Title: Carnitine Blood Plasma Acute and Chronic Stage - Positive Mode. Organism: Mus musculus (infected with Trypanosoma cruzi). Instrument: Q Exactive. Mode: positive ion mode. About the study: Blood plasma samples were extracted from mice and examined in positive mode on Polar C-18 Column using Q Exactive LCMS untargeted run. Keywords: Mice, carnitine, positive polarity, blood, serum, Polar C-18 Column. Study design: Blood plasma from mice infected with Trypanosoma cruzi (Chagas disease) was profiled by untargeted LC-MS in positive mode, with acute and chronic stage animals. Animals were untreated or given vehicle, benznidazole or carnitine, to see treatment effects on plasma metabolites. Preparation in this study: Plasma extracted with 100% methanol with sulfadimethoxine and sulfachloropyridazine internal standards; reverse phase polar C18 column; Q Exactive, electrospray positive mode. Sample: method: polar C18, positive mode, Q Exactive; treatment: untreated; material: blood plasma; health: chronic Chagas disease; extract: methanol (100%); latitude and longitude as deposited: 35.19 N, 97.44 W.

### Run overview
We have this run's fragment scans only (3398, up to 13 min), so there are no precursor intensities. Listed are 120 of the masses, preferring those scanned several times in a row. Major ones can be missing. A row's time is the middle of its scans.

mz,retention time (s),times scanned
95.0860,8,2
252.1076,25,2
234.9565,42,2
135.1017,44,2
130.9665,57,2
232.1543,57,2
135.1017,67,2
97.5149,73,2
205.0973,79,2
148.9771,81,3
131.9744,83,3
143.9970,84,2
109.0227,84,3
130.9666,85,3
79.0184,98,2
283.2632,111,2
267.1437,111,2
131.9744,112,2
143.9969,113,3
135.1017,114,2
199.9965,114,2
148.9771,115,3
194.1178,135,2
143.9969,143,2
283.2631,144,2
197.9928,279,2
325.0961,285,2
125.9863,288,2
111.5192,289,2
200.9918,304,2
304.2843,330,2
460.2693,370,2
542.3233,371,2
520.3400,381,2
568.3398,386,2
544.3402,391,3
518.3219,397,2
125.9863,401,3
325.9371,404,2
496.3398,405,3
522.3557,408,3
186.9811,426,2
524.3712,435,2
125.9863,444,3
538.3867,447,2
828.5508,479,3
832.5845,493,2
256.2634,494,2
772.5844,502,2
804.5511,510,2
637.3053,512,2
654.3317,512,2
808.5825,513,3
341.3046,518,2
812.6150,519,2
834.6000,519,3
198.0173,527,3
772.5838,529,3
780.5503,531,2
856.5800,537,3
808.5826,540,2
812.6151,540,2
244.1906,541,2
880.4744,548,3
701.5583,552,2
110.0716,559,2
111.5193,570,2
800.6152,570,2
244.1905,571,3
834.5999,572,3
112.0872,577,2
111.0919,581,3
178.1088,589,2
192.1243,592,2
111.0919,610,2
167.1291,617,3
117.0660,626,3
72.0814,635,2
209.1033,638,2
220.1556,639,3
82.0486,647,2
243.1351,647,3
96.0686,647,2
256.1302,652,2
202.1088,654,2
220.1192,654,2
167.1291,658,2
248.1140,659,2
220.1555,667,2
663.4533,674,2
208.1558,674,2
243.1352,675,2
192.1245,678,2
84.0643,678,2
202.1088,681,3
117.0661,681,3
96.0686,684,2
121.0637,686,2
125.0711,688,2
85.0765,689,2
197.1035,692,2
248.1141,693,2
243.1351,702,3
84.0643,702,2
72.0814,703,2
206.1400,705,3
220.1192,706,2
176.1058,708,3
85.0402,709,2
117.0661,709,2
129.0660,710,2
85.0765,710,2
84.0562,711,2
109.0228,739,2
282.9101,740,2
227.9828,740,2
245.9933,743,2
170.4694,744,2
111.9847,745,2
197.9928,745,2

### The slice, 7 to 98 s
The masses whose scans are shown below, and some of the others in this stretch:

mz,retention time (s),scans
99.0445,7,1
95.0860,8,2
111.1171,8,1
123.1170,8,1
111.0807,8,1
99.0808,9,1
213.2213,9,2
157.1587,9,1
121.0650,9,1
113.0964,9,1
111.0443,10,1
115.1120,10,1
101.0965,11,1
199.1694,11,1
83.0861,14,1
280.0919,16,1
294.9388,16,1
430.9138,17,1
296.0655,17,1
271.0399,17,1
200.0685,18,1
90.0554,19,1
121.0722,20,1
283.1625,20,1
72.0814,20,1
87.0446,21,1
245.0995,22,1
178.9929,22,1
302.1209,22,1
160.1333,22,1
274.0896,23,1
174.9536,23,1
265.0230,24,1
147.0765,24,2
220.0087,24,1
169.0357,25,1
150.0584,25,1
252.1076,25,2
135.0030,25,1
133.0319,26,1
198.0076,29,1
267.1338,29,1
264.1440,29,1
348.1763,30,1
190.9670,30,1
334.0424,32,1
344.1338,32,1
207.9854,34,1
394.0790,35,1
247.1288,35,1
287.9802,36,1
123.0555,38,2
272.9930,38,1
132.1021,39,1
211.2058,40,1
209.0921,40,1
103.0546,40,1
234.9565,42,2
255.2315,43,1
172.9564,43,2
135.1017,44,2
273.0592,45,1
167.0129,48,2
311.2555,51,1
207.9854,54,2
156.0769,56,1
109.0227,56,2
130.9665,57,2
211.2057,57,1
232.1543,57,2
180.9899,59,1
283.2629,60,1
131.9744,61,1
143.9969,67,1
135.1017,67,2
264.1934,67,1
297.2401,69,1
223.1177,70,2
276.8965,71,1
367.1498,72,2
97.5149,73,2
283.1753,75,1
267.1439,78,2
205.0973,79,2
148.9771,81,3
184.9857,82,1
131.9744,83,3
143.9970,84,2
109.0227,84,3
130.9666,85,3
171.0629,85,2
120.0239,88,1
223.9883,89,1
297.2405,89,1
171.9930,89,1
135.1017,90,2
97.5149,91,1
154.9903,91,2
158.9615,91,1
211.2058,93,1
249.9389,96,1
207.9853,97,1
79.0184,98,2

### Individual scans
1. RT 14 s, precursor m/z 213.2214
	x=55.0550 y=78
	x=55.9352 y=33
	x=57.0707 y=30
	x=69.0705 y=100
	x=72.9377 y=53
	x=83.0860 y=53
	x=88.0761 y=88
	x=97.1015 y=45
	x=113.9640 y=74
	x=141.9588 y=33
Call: Small ions: 97.1015 C7H13+, 83.0860 C6H11+, 69.0705 C5H9+, 57.0707 C4H9+, 55.0550 C4H7+. Formula: undetermined. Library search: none.

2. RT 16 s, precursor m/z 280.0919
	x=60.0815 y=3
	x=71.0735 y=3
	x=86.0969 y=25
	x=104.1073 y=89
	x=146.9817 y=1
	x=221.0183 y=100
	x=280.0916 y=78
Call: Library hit: Glycero-3-phosphocholine; C8H20NO6P; [M+Na]+; O(CC[N+](C)(C)C)P(=O)([O-])OCC(O)CO. Belongs to Lipids and lipid-like molecules / Glycerophospholipids.
Annotated peaks: 280.0916: C8H20NNaO6P+ precursor; 221.0183: C5H11NaO6P+ (piece *CCOP(=O)([O-])OCC(O)CO); 146.9817: C2H5NaO4P+ (loss of C6H15NO2); 104.1073: C5H14NO+ choline; 86.0969: C5H12N+ (loss of C3H8NaO6P); 60.0815: C3H10N+ protonated trimethylamine

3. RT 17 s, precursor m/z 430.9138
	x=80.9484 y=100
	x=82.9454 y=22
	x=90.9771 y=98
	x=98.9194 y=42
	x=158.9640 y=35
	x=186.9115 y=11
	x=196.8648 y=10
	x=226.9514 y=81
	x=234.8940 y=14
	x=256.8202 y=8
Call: Reads as salt cluster ion.

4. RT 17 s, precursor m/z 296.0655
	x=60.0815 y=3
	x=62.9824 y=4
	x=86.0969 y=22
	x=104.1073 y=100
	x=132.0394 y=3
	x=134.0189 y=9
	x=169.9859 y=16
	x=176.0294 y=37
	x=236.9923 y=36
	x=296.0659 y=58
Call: Elutes with scan 2, and together they fit one molecule, C8H20NO6P, as [M+Na]+ there and [M+K]+ here. [M+K]+ of C8H20NO6P, probably Glycero-3-phosphocholine, C[N+](C)(C)CCOP(=O)([O-])OCC(O)CO.
Annotated peaks: 296.0659: C8H20KNO6P+ precursor; 236.9923: C5H11KO6P+ (piece *CCOP(=O)([O-])OCC(O)CO); 104.1073: C5H14NO+ choline; 86.0969: C5H12N+
Possible structures for C8H20NO6P [M+K]+ (probability): Glycero-3-phosphocholine, C[N+](C)(C)CCOP(=O)([O-])OCC(O)CO: 78%; other: 22%

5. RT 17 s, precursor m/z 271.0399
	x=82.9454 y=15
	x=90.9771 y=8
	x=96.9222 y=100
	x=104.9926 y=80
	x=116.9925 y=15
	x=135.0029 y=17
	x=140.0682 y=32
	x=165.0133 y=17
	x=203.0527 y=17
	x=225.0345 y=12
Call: Reads as inorganic or metal-containing ion. A better scan would help confirm this.

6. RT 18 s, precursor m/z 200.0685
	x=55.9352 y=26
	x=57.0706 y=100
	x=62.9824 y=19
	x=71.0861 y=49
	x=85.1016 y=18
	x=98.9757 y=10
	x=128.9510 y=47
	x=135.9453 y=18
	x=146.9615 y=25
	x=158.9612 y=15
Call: Tentative composition C7H15KNO3+. Another ion of the same compound would help confirm this.
Annotated peaks: 85.1016: C6H13+ (loss of CH2KNO3); 71.0861: C5H11+ (loss of C2H4KNO3); 57.0706: C4H9+ (loss of C3H6KNO3)

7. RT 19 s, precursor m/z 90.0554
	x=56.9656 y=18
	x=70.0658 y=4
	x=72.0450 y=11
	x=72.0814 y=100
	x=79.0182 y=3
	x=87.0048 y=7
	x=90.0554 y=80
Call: Ion C3H8NO2+, likely [M+H]+ of C3H7NO2; structure open.

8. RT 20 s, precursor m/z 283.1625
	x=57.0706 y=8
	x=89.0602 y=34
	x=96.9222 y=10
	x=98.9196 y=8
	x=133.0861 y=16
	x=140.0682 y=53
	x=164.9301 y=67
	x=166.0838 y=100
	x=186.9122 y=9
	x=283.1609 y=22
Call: Ion C12H24N2NaO4+, likely [M+Na]+ of C12H24N2O4; structure open. Another ion of the same compound would help confirm this.
Annotated peaks: 283.1609: C12H24N2NaO4+ precursor; 166.0838: C7H13NNaO2+ (loss of C5H11NO2); 140.0682: C5H11NNaO2+ (loss of C7H13NO2); 133.0861: C6H13O3+ (loss of C6H11N2NaO); 89.0602: C4H9O2+ (loss of C8H15N2NaO2); 57.0706: C4H9+

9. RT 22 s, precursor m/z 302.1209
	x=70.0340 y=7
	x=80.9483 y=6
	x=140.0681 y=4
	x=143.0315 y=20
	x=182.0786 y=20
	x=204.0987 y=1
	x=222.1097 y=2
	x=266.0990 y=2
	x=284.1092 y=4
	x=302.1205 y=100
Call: [M+Na]+ of C11H21NO7, probably CC(C)C(NC(C=O)C(O)C(O)C(O)CO)C(=O)O. A better scan would help confirm this.
Annotated peaks: 302.1205: C11H21NNaO7+ precursor; 222.1097: C10H17NNaO3+ (loss of CH4O4); 182.0786: C7H13NNaO3+ (loss of C4H8O4); 143.0315: C4H8NaO4+ (loss of C7H13NO3); 140.0681: C5H11NNaO2+ (loss of C6H10O5)
Possible structures for C11H21NO7 [M+Na]+ (probability): CC(C)C(NC(C=O)C(O)C(O)C(O)CO)C(=O)O: 74%; other: 26%

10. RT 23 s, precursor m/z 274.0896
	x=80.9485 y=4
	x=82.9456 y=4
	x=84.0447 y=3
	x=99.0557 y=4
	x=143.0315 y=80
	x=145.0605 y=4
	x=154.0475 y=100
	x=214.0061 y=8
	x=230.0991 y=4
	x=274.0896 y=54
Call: [M+Na]+ of C9H17NO7, probably CC(NC(C=O)C(O)C(O)C(O)CO)C(=O)O.
Annotated peaks: 274.0896: C9H17NNaO7+ precursor; 154.0475: C5H9NNaO3+ (loss of C4H8O4); 143.0315: C4H8NaO4+ (loss of C5H9NO3)
Possible structures for C9H17NO7 [M+Na]+ (probability): CC(NC(C=O)C(O)C(O)C(O)CO)C(=O)O: 81%; CC(NC1C(O)OC(CO)C(O)C1O)C(=O)O (in silico): 3%; other: 16%

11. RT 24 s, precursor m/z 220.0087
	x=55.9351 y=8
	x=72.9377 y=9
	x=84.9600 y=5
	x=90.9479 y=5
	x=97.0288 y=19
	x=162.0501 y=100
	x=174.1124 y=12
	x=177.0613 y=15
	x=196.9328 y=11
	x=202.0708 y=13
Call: Reads as iron adduct ion (FeC6H14NO2S+). A better scan would help confirm this.

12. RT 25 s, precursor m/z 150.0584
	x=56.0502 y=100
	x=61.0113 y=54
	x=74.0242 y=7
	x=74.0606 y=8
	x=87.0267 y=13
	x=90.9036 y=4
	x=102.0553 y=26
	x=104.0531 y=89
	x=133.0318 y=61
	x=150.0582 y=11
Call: C5H11NO2S, seen as [M+H]+. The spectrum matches Methionine, CSCCC(N)C(=O)O (MSI level 2). Compound class: Organic acids and derivatives / Carboxylic acids and derivatives.
Annotated peaks: 150.0582: C5H12NO2S+ precursor; 133.0318: C5H9O2S+ (loss of NH3); 104.0531: C4H10NS+ (loss of CH2O2); 102.0553: C4H8NO2+ (loss of CH4S); 87.0267: C4H7S+ (loss of CH5NO2); 74.0606: C3H8NO+ (loss of C2H4OS); 74.0242: C2H4NO2+ (loss of C3H8S); 61.0113: C2H5S+ (loss of C3H7NO2); 56.0502: C3H6N+ (loss of C2H6O2S)

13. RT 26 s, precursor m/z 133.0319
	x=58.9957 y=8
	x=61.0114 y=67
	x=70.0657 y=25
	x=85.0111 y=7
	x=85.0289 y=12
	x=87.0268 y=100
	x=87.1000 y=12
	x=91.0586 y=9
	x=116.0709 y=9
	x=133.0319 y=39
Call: Elutes with scan 12, and the two masses fit one molecule, C5H11NO2S, as [M+H]+ there and [M+H-NH3]+ here. Without that clue: Neutral losses: CH2O2 to 87.0268, CH4S to 85.0289. Small ions: 85.0289 C4H5O2+. Formula: undetermined. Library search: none.

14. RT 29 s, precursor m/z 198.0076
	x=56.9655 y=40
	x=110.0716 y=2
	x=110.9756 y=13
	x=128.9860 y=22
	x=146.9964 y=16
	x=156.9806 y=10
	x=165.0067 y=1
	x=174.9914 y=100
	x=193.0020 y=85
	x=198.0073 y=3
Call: Reads as calcium adduct ion (CaC6H8NO4+).

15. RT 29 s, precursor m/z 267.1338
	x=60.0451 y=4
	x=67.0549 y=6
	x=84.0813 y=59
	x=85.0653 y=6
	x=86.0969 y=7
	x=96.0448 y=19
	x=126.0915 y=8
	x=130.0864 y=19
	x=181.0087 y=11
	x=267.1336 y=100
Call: Ion C13H19N2O4+, likely [M+H]+ of C13H18N2O4; structure open. Class: Carboxylic acids and derivatives.
Annotated peaks: 267.1336: C13H19N2O4+ precursor; 130.0864: C6H12NO2+ (loss of C7H7NO2); 126.0915: C7H12NO+ (loss of C6H7NO3); 96.0448: C5H6NO+ (loss of C8H13NO3); 86.0969: C5H12N+ (loss of C8H7NO4); 85.0653: C5H9O+ (loss of C8H10N2O3); 84.0813: C5H10N+ (loss of C8H9NO4); 67.0549: C5H7+; 60.0451: C2H6NO+
Possible structures for C13H18N2O4 [M+H]+ (probability): CC(=O)NC(CCCCn1ccc(=O)cc1)C(=O)O (in silico): 12%; CC(=O)NC(CCCC[n+]1cccc(O)c1)C(=O)[O-] (in silico): 3%; other: 85%

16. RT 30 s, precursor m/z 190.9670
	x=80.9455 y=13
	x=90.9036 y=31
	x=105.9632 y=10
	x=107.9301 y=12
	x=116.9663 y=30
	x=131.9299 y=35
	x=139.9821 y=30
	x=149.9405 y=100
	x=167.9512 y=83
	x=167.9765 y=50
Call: Reads as inorganic or metal-containing ion.

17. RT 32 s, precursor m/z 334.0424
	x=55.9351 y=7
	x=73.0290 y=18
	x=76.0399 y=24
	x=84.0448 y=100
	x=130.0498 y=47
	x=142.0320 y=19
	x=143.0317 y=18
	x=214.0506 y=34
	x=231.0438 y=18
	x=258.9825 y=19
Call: Small ions: 130.0498 C5H8NO3+, 84.0448 C4H6NO+, 76.0399 C2H6NO2+, 73.0290 C3H5O2+. Formula: undetermined. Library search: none.

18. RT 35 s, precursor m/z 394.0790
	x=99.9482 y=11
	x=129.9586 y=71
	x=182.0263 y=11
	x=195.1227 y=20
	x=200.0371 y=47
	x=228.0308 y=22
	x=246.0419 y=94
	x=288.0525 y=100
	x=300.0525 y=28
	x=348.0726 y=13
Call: Ranked ion formulas (unconfirmed): C12H23NNaO8P2+ 0.16. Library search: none.

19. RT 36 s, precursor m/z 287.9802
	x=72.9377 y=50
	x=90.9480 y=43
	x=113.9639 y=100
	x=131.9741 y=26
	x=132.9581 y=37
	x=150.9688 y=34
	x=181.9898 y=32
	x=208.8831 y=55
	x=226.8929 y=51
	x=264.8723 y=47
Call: Reads as inorganic or metal-containing ion.

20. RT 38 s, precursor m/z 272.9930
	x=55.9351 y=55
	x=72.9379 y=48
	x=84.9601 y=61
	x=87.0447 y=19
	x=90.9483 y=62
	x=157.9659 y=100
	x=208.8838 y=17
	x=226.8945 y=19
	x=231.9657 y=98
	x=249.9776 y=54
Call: Reads as inorganic or metal-containing ion.

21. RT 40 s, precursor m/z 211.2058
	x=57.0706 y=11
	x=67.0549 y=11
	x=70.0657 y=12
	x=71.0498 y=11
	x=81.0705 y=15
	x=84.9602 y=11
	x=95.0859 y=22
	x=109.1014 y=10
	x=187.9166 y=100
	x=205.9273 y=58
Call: Small ions: 109.1014 C8H13+, 95.0859 C7H11+, 81.0705 C6H9+, 71.0498 C4H7O+, 67.0549 C5H7+, 57.0706 C4H9+. Formula: undetermined. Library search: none.

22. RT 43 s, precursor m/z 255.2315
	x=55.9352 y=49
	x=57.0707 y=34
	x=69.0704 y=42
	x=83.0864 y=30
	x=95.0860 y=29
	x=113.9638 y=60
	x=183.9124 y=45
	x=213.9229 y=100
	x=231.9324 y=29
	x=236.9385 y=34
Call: Ion formula C16H31O2+; adduct and structure open. Much of the strong signal is not assigned to this ion.

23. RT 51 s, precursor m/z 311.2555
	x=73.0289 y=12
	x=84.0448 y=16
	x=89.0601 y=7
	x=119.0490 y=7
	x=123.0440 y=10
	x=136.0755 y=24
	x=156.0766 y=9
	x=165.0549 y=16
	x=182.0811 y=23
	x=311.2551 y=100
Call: Small ions: 89.0601 C4H9O2+, 84.0448 C4H6NO+, 73.0289 C3H5O2+. Formula: undetermined. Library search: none.

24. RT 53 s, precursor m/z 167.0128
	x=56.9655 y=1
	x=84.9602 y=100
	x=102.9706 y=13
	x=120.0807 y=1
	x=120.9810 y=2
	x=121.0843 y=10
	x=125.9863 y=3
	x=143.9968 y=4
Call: Reads as inorganic or metal-containing ion.

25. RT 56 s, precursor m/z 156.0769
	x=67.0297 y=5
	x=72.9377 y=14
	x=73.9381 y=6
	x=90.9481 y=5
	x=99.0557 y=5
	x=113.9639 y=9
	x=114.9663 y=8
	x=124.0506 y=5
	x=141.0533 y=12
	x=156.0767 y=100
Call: Ion C6H10N3O2+, likely [M+H]+ of C6H9N3O2; structure open.

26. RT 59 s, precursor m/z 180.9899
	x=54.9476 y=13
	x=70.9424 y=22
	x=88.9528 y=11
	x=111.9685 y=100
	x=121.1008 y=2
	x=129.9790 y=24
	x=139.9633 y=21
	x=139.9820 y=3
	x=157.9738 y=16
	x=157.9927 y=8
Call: Reads as inorganic or metal-containing ion.

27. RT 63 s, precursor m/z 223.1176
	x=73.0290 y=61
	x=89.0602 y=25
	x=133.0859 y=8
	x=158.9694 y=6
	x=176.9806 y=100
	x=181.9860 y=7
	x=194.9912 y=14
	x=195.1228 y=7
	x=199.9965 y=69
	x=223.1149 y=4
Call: Ion formula C9H19O6+; adduct and structure open. Much of the strong signal is not assigned to this ion.

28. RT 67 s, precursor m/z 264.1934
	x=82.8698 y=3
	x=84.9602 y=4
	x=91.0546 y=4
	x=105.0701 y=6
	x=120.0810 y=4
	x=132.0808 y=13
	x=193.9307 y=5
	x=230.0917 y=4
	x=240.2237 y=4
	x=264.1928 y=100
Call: Ion formula C14H27NNaO2+; adduct and structure open. Another ion of the same compound would help confirm this.

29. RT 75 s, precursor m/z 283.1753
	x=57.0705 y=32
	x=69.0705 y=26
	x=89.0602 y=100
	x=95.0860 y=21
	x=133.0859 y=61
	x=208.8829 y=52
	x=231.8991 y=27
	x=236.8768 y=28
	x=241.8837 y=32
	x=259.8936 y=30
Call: [M+H]+ of C12H26O7; probably Hexaethylene glycol, OCCOCCOCCOCCOCCOCCO or a near isomer. Class: Organooxygen compounds.
Annotated peaks: 133.0859: C6H13O3+ (loss of C6H14O4); 95.0860: C7H11+; 89.0602: C4H9O2+ (loss of C8H18O5); 69.0705: C5H9+; 57.0705: C4H9+
Possible structures for C12H26O7 [M+H]+ (probability): Hexaethylene glycol, OCCOCCOCCOCCOCCOCCO: 50%; other: 50%

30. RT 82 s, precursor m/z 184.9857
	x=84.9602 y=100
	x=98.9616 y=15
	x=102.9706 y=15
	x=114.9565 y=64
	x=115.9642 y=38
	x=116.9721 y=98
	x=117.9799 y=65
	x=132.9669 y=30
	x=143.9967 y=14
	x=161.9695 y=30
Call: Reads as inorganic or metal-containing ion.

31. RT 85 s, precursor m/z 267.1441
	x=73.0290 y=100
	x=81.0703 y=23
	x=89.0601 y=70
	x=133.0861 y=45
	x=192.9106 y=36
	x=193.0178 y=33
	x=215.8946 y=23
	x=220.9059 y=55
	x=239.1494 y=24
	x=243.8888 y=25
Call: Ion C11H23O7+, likely [M+H]+ of C11H22O7; structure open.
Annotated peaks: 239.1494: C10H23O6+ (loss of CO); 133.0861: C6H13O3+ (loss of C5H10O4); 89.0601: C4H9O2+ (loss of C7H14O5); 81.0703: C6H9+; 73.0290: C3H5O2+ (loss of C8H18O5)
Possible structures for C11H22O7 [M+H]+ (probability): O=COCCOCCOCCOCCOCCO (in silico): 21%; other: 79%

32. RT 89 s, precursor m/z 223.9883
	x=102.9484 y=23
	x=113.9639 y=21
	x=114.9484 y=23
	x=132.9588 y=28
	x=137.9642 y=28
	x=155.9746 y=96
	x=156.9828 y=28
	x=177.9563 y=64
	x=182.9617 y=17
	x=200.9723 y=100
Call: Reads as inorganic or metal-containing ion.

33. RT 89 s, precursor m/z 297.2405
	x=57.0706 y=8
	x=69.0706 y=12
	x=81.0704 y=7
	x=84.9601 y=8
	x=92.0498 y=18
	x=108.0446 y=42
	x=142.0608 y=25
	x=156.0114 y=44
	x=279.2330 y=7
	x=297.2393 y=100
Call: Small ions: 92.0498 C6H6N+, 81.0704 C6H9+, 69.0706 C5H9+, 57.0706 C4H9+. Formula: undetermined. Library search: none.

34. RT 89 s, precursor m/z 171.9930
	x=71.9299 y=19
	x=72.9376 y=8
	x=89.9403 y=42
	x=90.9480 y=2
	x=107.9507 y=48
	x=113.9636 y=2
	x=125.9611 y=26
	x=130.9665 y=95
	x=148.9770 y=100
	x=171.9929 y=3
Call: Reads as inorganic or metal-containing ion.

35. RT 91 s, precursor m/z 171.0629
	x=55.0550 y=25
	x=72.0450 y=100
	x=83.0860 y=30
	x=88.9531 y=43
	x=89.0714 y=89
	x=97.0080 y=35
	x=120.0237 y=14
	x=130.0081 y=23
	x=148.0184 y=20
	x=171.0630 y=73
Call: Ion formula C6H12NaO4+; adduct and structure open. A better scan would help confirm this. Much of the strong signal is not assigned to this ion.

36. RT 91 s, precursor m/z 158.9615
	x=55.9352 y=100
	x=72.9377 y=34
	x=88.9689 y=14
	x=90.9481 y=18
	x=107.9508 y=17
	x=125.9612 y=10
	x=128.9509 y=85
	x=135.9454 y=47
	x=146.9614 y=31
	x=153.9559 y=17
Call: Reads as salt cluster ion.

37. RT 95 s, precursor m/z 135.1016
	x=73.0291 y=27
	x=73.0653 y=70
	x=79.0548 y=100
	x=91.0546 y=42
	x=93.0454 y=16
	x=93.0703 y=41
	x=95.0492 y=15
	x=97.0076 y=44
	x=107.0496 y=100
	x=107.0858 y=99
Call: Ion formula C6H15O3+; adduct and structure open.

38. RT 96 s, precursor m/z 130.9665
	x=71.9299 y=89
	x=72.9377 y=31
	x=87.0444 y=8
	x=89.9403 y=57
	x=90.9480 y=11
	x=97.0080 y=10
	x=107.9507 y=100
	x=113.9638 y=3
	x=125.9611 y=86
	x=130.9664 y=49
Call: Reads as inorganic or metal-containing ion.

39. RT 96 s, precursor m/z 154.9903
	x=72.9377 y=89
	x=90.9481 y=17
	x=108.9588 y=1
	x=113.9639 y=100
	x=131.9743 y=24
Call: Reads as inorganic or metal-containing ion.

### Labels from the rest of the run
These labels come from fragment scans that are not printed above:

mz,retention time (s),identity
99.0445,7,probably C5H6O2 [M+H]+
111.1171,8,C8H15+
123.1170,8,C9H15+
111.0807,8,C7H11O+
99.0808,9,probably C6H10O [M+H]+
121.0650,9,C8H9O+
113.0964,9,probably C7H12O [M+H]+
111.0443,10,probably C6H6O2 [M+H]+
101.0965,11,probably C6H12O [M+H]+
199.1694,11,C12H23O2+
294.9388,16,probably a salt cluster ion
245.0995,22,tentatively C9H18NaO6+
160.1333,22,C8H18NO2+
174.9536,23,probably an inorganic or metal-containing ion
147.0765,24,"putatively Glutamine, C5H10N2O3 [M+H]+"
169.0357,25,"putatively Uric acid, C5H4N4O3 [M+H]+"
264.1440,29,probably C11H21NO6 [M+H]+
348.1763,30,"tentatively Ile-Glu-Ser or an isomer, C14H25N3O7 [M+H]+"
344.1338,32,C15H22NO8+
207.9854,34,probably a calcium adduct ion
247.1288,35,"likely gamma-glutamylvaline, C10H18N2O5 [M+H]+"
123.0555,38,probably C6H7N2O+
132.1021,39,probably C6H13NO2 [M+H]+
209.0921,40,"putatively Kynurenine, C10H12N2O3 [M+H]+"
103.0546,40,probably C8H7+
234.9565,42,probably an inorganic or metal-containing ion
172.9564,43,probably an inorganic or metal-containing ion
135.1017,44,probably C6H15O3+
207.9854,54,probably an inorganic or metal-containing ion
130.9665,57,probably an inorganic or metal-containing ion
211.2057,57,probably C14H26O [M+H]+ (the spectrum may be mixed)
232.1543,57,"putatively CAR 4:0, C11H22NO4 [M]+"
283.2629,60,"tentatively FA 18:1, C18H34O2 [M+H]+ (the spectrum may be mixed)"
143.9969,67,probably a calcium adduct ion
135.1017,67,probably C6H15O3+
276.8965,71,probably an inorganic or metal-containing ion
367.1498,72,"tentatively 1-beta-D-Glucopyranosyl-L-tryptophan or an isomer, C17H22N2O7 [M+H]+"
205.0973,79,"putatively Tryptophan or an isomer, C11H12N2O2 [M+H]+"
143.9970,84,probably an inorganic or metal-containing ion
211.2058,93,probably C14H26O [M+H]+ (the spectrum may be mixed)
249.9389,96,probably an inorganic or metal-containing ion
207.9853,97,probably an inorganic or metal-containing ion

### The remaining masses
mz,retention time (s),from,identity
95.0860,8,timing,probably [M+H-H2O]+ of the molecule that gives 113.0964 (C7H12O)
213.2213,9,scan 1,unknown
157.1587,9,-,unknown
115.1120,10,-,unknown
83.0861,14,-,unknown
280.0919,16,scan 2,"putatively Glycero-3-phosphocholine, C8H20NO6P [M+Na]+"
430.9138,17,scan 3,probably a salt cluster ion
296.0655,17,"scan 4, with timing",probably [M+K]+ of the molecule that gives 280.0919 (putatively Glycero-3-phosphocholine)
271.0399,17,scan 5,probably an inorganic or metal-containing ion
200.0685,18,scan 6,tentatively C7H15KNO3+
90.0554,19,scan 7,probably C3H7NO2 [M+H]+
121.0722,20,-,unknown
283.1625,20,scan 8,probably C12H24N2O4 [M+Na]+
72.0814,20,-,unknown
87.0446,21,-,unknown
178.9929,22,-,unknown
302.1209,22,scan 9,"likely CC(C)C(NC(C=O)C(O)C(O)C(O)CO)C(=O)O, C11H21NO7 [M+Na]+"
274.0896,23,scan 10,"likely CC(NC(C=O)C(O)C(O)C(O)CO)C(=O)O, C9H17NO7 [M+Na]+"
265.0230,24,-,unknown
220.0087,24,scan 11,probably an iron adduct ion
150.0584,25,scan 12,"putatively Methionine, C5H11NO2S [M+H]+"
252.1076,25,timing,probably [M+H]+ of the molecule that gives 274.0896 (likely CC(NC(C=O)C(O)C(O)C(O)CO)C(=O)O)
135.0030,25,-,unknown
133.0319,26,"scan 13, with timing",probably [M+H-NH3]+ of the molecule that gives 150.0584 (putatively Methionine)
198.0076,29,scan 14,probably a calcium adduct ion
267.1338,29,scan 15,probably C13H18N2O4 [M+H]+
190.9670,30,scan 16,probably an inorganic or metal-containing ion
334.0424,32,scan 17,unknown
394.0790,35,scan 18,unknown
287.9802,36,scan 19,probably an inorganic or metal-containing ion
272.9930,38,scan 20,probably an inorganic or metal-containing ion
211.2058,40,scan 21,unknown
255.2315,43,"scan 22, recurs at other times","probably C16H31O2+ (the spectrum may be mixed) (perhaps background, or a peak's tail)"
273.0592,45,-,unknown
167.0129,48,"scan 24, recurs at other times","probably an inorganic or metal-containing ion (perhaps background, or a peak's tail)"
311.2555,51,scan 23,unknown
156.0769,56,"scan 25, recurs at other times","probably C6H9N3O2 [M+H]+ (perhaps background, or a peak's tail)"
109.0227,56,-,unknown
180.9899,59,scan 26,probably an inorganic or metal-containing ion
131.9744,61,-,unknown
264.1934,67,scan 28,probably C14H27NNaO2+
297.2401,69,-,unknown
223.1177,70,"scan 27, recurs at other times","probably C9H19O6+ (the spectrum may be mixed) (perhaps background, or a peak's tail)"
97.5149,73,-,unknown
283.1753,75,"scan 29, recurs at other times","likely Hexaethylene glycol or an isomer, C12H26O7 [M+H]+, usually a lab contaminant (perhaps background, or a peak's tail)"
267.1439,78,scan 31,probably C11H22O7 [M+H]+
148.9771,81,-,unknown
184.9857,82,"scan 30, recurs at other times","probably an inorganic or metal-containing ion (perhaps background, or a peak's tail)"
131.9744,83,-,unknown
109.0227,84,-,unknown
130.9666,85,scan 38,probably an inorganic or metal-containing ion
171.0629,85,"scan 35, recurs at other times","probably C6H12NaO4+ (the spectrum may be mixed) (perhaps background, or a peak's tail)"
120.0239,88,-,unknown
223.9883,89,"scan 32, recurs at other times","probably an inorganic or metal-containing ion (perhaps background, or a peak's tail)"
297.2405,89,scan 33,unknown
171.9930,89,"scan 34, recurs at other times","probably an inorganic or metal-containing ion (perhaps background, or a peak's tail)"
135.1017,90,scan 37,probably C6H15O3+
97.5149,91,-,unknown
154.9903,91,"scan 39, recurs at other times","probably an inorganic or metal-containing ion (perhaps background, or a peak's tail)"
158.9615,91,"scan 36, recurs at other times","probably a salt cluster ion (perhaps background, or a peak's tail)"
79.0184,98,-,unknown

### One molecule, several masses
- At 9 s, 2 masses probably come from one molecule, C7H12O: 113.0964 [M+H]+ and 95.0860 [M+H-H2O]+.
- At 16 s, 2 masses probably come from one molecule, putatively Glycero-3-phosphocholine (C8H20NO6P): 280.0919 [M+Na]+ and 296.0655 [M+K]+.
- At 23 s, 2 masses probably come from one molecule, likely CC(NC(C=O)C(O)C(O)C(O)CO)C(=O)O (C9H17NO7): 274.0896 [M+Na]+ and 252.1076 [M+H]+.
- At 25 s, 2 masses probably come from one molecule, putatively Methionine (C5H11NO2S): 150.0584 [M+H]+ and 133.0319 [M+H-NH3]+.